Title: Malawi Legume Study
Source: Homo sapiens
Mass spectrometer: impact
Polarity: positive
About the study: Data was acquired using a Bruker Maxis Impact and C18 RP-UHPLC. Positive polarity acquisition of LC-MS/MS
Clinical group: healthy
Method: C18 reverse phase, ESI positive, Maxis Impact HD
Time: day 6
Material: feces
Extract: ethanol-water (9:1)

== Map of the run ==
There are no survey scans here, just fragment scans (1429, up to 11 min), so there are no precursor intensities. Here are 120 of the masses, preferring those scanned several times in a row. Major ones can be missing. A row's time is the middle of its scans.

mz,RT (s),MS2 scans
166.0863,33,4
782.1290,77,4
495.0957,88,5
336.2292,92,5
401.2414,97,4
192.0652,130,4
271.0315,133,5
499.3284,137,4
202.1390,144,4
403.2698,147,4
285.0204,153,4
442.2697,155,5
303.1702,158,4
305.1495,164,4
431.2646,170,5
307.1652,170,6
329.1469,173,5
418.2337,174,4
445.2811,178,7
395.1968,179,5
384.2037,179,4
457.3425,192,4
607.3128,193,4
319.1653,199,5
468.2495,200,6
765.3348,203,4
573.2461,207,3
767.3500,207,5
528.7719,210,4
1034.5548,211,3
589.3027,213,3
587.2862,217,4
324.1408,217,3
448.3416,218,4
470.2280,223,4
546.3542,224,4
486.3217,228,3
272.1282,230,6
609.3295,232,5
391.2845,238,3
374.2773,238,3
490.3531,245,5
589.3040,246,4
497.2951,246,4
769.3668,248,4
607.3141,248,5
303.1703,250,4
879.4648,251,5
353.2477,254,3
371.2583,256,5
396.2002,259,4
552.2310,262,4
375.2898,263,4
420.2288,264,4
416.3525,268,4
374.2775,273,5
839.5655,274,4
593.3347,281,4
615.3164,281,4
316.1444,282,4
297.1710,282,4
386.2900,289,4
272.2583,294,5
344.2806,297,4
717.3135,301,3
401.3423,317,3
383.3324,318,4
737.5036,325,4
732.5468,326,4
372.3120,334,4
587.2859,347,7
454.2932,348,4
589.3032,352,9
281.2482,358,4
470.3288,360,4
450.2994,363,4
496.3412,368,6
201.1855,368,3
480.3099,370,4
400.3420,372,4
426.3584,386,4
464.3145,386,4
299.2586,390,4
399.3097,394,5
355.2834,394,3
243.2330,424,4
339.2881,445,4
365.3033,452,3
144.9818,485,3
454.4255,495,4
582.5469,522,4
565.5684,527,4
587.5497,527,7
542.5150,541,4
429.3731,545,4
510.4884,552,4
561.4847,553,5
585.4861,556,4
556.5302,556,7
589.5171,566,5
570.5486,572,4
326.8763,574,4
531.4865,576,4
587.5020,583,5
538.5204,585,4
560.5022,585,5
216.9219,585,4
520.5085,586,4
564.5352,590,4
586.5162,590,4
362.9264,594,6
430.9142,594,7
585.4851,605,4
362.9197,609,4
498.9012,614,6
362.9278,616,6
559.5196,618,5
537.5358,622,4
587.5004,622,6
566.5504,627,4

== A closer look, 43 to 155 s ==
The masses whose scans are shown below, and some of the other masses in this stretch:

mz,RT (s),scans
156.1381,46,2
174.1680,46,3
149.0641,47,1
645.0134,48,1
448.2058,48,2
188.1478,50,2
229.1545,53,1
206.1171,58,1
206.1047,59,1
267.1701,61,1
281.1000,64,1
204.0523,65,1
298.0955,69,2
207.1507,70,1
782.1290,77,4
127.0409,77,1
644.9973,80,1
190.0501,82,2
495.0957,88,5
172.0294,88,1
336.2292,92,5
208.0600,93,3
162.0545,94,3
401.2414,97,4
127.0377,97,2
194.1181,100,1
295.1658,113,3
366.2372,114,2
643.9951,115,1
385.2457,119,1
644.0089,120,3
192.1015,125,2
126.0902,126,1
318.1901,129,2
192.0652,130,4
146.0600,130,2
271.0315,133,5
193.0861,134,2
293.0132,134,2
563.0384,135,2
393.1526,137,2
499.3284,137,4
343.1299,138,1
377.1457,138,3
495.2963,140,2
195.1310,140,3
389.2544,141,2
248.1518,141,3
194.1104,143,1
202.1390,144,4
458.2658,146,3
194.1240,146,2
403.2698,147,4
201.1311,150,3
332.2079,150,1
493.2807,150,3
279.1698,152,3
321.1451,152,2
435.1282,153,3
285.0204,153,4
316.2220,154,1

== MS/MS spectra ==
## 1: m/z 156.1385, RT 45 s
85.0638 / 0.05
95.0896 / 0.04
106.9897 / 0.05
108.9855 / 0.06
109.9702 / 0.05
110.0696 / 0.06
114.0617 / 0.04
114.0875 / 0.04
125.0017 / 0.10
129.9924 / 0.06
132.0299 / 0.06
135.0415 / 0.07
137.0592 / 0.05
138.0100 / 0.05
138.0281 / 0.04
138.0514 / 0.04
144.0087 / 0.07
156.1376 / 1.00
Best ion formula, uncertain: C9H18NO+.

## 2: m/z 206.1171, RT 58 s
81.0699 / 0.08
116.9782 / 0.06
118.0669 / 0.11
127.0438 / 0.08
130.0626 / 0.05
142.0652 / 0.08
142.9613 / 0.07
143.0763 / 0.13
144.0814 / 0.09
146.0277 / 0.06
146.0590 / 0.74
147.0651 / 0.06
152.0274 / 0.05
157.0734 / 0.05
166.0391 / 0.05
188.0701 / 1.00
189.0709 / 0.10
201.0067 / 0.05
Fragments with one fitting formula: 144.0814 C10H10N+, 81.0699 C6H9+. No formula scored well. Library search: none.

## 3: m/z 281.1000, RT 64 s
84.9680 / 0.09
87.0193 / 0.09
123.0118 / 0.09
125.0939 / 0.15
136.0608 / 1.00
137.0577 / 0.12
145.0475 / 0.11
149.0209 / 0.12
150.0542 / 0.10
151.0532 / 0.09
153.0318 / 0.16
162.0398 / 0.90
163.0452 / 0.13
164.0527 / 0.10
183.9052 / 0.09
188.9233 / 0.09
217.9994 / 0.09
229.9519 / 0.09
C10H13N6O4+; most likely C10H12N6O4 as [M+H]+. No structure assigned. This scan alone may not settle the call. Confidence 0.88.
Assigned peaks:
  m/z 87.0193 C2H3N2O2+
  m/z 136.0608 C4H10NO4+
Ranked candidates for C10H12N6O4 [M+H]+:
  0.12 3-hydroxy-2-(7H-purin-6-ylcarbamoylamino)butanoic acid, CC(O)C(NC(=O)Nc1ncnc2nc[nH]c12)C(=O)O
  0.88 not listed

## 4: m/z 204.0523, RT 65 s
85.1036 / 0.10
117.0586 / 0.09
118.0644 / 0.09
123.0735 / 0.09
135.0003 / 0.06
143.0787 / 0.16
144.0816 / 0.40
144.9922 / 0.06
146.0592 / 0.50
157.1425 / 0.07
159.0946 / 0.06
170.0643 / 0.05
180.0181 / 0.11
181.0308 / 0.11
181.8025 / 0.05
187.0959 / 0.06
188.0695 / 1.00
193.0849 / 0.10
No formula scored well. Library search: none.

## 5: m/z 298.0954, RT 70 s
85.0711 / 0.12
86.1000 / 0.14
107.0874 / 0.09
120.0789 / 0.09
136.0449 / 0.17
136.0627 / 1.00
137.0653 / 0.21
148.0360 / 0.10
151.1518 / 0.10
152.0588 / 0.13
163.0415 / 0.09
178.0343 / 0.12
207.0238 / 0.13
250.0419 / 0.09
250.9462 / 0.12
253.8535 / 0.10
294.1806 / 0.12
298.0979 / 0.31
[M+H]+ of C11H15N5O3S; a weak lead is 5'-methylthioadenosine, CSCC1OC(n2cnc3c(N)ncnc32)C(O)C1O or something close to it. This scan alone may not settle the call. Confidence 0.52.
Assigned peaks:
  m/z 136.0627 C5H6N5+
  m/z 152.0588 C7H8N2O2+•
  m/z 163.0415 C6H11O3S+
  m/z 298.0979 C11H16N5O3S+ precursor
Ranked candidates for C11H15N5O3S [M+H]+:
  0.21 5'-methylthioadenosine, CSCC1OC(n2cnc3c(N)ncnc32)C(O)C1O
  0.07 CSC1C(O)C(CO)OC1n1cnc2c(N)ncnc21
  0.03 2-(6-aminopurin-9-yl)-5-(2-sulfanylethyl)oxolane-3,4-diol, Nc1ncnc2c1ncn2C1OC(CCS)C(O)C1O
  0.69 not listed

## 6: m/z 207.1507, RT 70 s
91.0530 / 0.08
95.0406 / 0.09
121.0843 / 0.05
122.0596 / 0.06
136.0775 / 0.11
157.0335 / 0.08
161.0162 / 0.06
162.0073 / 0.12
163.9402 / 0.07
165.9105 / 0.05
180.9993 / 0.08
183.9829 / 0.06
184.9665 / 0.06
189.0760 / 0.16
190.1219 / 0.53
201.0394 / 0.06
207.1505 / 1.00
Best ion formula, uncertain: C12H19N2O+. This scan alone may not settle the call.

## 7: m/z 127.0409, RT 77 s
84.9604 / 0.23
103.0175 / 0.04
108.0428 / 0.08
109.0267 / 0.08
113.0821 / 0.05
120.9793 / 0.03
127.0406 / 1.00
Reads as inorganic or metal-containing ion. This scan alone may not settle the call. Confidence 0.78.

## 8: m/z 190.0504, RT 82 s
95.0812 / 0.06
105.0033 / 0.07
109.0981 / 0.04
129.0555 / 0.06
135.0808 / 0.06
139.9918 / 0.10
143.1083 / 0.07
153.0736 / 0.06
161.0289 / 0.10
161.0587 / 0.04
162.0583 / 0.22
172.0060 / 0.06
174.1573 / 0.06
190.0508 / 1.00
Composition C10H8NO3+; not identified further. This scan alone may not settle the call.

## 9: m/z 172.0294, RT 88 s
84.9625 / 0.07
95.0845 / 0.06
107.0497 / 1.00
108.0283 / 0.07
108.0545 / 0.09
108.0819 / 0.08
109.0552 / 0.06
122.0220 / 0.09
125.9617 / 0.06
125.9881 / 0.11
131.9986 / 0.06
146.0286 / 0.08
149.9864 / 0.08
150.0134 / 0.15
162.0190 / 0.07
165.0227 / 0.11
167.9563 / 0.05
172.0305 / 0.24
Best ion formula, uncertain: C4H6N5OS+. Possibly formed in the source. Some main peaks are unassigned, so the spectrum may be mixed.

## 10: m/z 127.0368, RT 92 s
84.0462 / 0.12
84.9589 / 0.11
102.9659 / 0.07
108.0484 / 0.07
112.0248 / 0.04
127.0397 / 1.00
Reads as inorganic or metal-containing ion. This scan alone may not settle the call. Confidence 0.76.

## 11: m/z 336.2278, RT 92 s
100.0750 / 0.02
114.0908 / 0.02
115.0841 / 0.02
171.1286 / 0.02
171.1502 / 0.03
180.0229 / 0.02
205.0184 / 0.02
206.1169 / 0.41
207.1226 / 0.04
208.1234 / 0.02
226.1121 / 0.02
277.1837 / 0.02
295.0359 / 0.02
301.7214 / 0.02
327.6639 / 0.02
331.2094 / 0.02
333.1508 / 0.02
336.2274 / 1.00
C18H30N3O3+; most likely C18H29N3O3 as [M+H]+. No structure assigned. Confidence 0.92. Likely class: Phenols. This scan alone may not settle the call.
Assigned peaks:
  m/z 100.0750 C5H10NO+
  m/z 114.0908 C6H12NO+
  m/z 171.1502 C9H19N2O+
  m/z 206.1169 C12H16NO2+
  m/z 336.2274 C18H30N3O3+ precursor
Ranked candidates for C18H29N3O3 [M+H]+:
  0.20 CC(=O)NCCCCNCCCNC(=O)CCc1ccc(O)cc1 (in silico)
  0.80 not listed

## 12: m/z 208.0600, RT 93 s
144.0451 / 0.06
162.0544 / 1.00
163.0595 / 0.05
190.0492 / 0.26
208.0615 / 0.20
C10H10NO4+; most likely C10H9NO4 as [M+H]+. No structure assigned. This scan alone may not settle the call. Confidence 0.90.
Assigned peaks:
  m/z 144.0451 C9H6NO+
  m/z 162.0544 C9H8NO2+
  m/z 190.0492 C10H8NO3+
  m/z 208.0615 C10H10NO4+ precursor

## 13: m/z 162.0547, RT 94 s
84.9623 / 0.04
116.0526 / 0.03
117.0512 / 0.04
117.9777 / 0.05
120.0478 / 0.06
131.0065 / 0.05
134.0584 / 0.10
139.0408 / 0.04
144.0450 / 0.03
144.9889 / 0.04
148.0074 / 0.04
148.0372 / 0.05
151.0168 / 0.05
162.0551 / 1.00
Composition C9H8NO2+; not identified further. This scan alone may not settle the call.

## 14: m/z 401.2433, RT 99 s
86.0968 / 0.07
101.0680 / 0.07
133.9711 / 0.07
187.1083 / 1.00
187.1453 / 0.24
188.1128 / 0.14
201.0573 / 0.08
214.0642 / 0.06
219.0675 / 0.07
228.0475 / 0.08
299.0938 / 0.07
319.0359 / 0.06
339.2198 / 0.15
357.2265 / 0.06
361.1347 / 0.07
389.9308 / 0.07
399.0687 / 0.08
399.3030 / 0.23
Best ion formula, uncertain: C23H33N2O4+. Confidence 0.86.
Assigned peaks:
  m/z 86.0968 C5H12N+
  m/z 187.1083 C8H15N2O3+
  m/z 339.2198 C22H29NO2+•
Ranked candidates for C23H32N2O4 [M+H]+:
  0.26 Pinoxaden, CCc1cc(C)cc(CC)c1-c1c(OC(=O)C(C)(C)C)n2n(c1=O)CCOCC2
  0.74 not listed

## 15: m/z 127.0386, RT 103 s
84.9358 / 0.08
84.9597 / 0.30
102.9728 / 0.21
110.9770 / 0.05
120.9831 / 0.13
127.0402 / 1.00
Best ion formula, uncertain: C6H7O3+. This scan alone may not settle the call.

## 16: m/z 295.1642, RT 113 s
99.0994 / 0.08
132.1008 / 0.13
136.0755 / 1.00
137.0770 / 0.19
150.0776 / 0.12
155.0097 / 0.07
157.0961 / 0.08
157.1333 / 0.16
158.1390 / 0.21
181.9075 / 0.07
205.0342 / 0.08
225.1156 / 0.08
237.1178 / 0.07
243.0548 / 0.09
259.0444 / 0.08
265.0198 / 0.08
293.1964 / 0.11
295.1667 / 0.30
[M+H]+ of C15H22N2O4; a weak lead is H-Tyr-Leu-OH, CC(C)CC(NC(=O)C(N)Cc1ccc(O)cc1)C(=O)O or something close to it. Confidence 0.63. Likely class: Carboxylic acids and derivatives. This scan alone may not settle the call.
Assigned peaks:
  m/z 136.0755 C8H10NO+
  m/z 155.0097 C5H3N2O4+
  m/z 157.1333 C8H17N2O+
  m/z 295.1667 C15H23N2O4+ precursor
Ranked candidates for C15H22N2O4 [M+H]+:
  0.13 H-Tyr-Leu-OH, CC(C)CC(NC(=O)C(N)Cc1ccc(O)cc1)C(=O)O
  0.04 H-Tyr-Ile-OH, CCC(C)C(NC(=O)C(N)Cc1ccc(O)cc1)C(=O)O
  0.83 not listed

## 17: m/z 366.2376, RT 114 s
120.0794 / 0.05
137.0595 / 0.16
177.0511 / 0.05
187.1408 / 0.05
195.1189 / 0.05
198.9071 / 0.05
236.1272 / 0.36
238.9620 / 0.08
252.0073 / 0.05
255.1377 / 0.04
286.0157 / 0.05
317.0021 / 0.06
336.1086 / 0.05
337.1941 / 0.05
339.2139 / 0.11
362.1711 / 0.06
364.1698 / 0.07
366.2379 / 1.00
Composition C19H32N3O4+; not identified further. This scan alone may not settle the call.

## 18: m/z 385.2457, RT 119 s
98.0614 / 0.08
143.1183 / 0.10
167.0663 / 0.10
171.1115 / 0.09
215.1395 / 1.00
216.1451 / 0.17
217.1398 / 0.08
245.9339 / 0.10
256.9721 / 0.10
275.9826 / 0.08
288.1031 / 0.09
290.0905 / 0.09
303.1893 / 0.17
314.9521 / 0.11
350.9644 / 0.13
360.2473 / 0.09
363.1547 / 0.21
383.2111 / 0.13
Best ion formula, uncertain: C18H33N4O5+. Confidence 0.60.
Assigned peaks:
  m/z 143.1183 C7H15N2O+
  m/z 167.0663 C4H11N2O5+
  m/z 215.1395 C10H19N2O3+

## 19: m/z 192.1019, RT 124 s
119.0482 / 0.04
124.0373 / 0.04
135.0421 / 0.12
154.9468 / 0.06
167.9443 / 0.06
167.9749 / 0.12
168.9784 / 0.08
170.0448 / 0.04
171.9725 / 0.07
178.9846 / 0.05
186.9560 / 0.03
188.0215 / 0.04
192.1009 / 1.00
Best ion formula, uncertain: C11H14NO2+. This scan alone may not settle the call.

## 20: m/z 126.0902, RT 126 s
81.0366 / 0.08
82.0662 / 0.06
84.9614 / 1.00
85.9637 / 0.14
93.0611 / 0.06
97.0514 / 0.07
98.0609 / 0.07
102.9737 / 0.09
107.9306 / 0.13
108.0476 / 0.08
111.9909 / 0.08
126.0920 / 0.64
Best ion formula, uncertain: C7H12NO+. Some main peaks are unassigned, so the spectrum may be mixed.

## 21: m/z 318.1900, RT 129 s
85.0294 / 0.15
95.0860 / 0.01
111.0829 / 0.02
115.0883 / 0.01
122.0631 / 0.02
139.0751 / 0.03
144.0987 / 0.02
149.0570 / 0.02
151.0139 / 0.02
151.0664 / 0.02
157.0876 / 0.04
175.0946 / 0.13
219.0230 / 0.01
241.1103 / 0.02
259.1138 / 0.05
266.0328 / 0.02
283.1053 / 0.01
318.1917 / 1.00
Composition C15H28NO6+; not identified further. This scan alone may not settle the call.

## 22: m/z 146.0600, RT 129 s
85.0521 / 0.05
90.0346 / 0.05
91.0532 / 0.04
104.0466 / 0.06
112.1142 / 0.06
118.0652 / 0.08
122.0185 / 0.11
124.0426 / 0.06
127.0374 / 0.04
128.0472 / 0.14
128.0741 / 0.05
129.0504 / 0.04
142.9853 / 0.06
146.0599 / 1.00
Composition C9H8NO+; not identified further. Possibly formed in the source.

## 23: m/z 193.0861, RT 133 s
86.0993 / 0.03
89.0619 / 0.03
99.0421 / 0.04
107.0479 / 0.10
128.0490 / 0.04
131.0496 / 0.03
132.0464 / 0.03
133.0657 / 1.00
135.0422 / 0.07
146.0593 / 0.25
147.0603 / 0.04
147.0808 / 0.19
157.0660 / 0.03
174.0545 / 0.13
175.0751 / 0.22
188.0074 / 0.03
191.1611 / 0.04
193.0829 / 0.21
C11H13O3+; most likely C11H12O3 as [M+H]+. No structure assigned. This scan alone may not settle the call. Confidence 0.77.
Assigned peaks:
  m/z 133.0657 C9H9O+
  m/z 147.0808 C10H11O+
  m/z 175.0751 C11H11O2+

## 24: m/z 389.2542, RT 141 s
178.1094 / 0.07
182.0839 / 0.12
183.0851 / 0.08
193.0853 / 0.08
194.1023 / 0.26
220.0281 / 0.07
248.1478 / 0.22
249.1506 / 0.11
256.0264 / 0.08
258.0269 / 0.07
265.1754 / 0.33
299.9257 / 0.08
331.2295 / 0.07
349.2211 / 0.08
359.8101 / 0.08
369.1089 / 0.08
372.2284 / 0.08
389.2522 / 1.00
Neutral losses: NH3 to 372.2284. No formula scored well. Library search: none.

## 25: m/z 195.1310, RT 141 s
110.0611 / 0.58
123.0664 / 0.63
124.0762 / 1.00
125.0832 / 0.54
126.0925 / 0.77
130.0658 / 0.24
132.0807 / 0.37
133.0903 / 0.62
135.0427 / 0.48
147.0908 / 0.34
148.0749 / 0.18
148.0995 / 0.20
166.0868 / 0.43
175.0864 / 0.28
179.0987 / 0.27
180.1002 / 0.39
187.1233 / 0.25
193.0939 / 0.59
No formula scored well. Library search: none.

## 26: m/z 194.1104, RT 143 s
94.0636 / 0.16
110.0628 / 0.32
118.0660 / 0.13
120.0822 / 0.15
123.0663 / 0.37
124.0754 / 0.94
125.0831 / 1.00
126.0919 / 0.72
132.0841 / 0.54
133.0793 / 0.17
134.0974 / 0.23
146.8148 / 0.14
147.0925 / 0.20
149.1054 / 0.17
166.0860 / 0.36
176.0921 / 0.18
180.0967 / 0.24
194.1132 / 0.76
No formula scored well. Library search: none.

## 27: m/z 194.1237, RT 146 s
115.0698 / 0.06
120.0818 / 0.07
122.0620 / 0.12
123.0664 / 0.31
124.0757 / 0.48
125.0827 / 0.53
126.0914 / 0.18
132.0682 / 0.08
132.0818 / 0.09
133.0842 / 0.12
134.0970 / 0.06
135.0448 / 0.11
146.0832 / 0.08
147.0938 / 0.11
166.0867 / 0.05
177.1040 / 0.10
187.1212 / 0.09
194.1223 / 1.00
No formula scored well. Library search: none.

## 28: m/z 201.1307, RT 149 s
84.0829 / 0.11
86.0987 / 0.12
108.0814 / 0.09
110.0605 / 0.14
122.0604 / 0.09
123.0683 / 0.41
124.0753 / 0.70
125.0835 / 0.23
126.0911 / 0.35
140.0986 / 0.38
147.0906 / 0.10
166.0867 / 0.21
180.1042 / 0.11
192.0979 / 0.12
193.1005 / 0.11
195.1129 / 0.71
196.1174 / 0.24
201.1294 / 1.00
No formula scored well. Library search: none.

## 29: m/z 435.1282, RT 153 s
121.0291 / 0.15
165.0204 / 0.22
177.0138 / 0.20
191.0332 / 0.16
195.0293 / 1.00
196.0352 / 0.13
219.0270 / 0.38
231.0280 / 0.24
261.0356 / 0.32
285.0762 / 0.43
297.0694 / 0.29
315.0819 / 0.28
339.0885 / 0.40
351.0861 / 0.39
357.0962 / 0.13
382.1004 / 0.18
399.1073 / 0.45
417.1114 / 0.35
[M+H]+ of C21H22O10; a weak lead is 8-C-Glucosylnaringenin, O=C1CC(c2ccc(O)cc2)Oc2c1c(O)cc(O)c2C1OC(CO)C(O)C(O)C1O or something close to it.

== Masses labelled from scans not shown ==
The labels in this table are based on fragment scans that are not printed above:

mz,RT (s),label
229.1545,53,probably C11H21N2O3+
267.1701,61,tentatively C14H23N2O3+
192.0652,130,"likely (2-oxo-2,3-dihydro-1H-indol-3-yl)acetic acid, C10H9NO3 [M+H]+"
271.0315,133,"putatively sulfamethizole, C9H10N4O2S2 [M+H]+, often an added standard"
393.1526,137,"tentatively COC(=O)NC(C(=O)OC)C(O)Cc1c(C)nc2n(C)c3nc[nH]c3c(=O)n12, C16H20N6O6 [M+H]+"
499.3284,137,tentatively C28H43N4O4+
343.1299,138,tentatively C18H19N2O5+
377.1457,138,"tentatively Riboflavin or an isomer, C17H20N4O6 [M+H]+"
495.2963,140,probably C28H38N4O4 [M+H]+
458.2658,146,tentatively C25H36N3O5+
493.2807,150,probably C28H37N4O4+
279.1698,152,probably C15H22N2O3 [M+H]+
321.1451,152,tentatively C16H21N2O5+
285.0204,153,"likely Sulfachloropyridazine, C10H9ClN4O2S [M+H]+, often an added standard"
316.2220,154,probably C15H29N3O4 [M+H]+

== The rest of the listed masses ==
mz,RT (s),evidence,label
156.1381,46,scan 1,tentatively C9H18NO+
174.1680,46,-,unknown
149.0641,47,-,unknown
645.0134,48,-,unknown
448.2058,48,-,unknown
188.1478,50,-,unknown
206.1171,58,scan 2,unknown
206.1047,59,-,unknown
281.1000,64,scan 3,probably C10H12N6O4 [M+H]+
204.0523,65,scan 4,unknown
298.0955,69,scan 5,"tentatively 5'-methylthioadenosine or an isomer, C11H15N5O3S [M+H]+"
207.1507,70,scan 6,tentatively C12H19N2O+
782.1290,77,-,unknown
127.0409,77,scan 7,probably an inorganic or metal-containing ion
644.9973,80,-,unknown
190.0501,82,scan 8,probably C10H8NO3+
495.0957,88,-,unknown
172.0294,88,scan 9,tentatively C4H6N5OS+ (the spectrum may be mixed)
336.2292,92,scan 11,probably C18H29N3O3 [M+H]+
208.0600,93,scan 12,probably C10H9NO4 [M+H]+
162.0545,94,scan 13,probably C9H8NO2+
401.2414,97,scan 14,tentatively C23H33N2O4+
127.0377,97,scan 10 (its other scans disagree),probably an inorganic or metal-containing ion
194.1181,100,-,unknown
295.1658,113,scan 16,"tentatively H-Tyr-Leu-OH or an isomer, C15H22N2O4 [M+H]+"
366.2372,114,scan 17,probably C19H32N3O4+
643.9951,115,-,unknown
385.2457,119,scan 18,tentatively C18H33N4O5+
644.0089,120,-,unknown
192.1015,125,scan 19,tentatively C11H14NO2+
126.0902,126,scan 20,tentatively C7H12NO+ (the spectrum may be mixed)
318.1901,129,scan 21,probably C15H28NO6+
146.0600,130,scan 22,probably C9H8NO+
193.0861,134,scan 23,probably C11H12O3 [M+H]+
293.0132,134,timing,"probably [M+Na]+ of the molecule that gives 271.0315 (putatively sulfamethizole), often an added standard"
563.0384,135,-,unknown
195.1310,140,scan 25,unknown
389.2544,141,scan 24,unknown
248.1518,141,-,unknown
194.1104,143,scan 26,unknown
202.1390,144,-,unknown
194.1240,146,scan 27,unknown
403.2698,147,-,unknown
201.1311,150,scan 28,unknown
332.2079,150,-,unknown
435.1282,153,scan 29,"tentatively 8-C-Glucosylnaringenin or an isomer, C21H22O10 [M+H]+"

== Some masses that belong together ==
- At 133 s, 2 masses probably come from one molecule, putatively sulfamethizole (C9H10N4O2S2), often an added standard: 271.0315 [M+H]+ and 293.0132 [M+Na]+.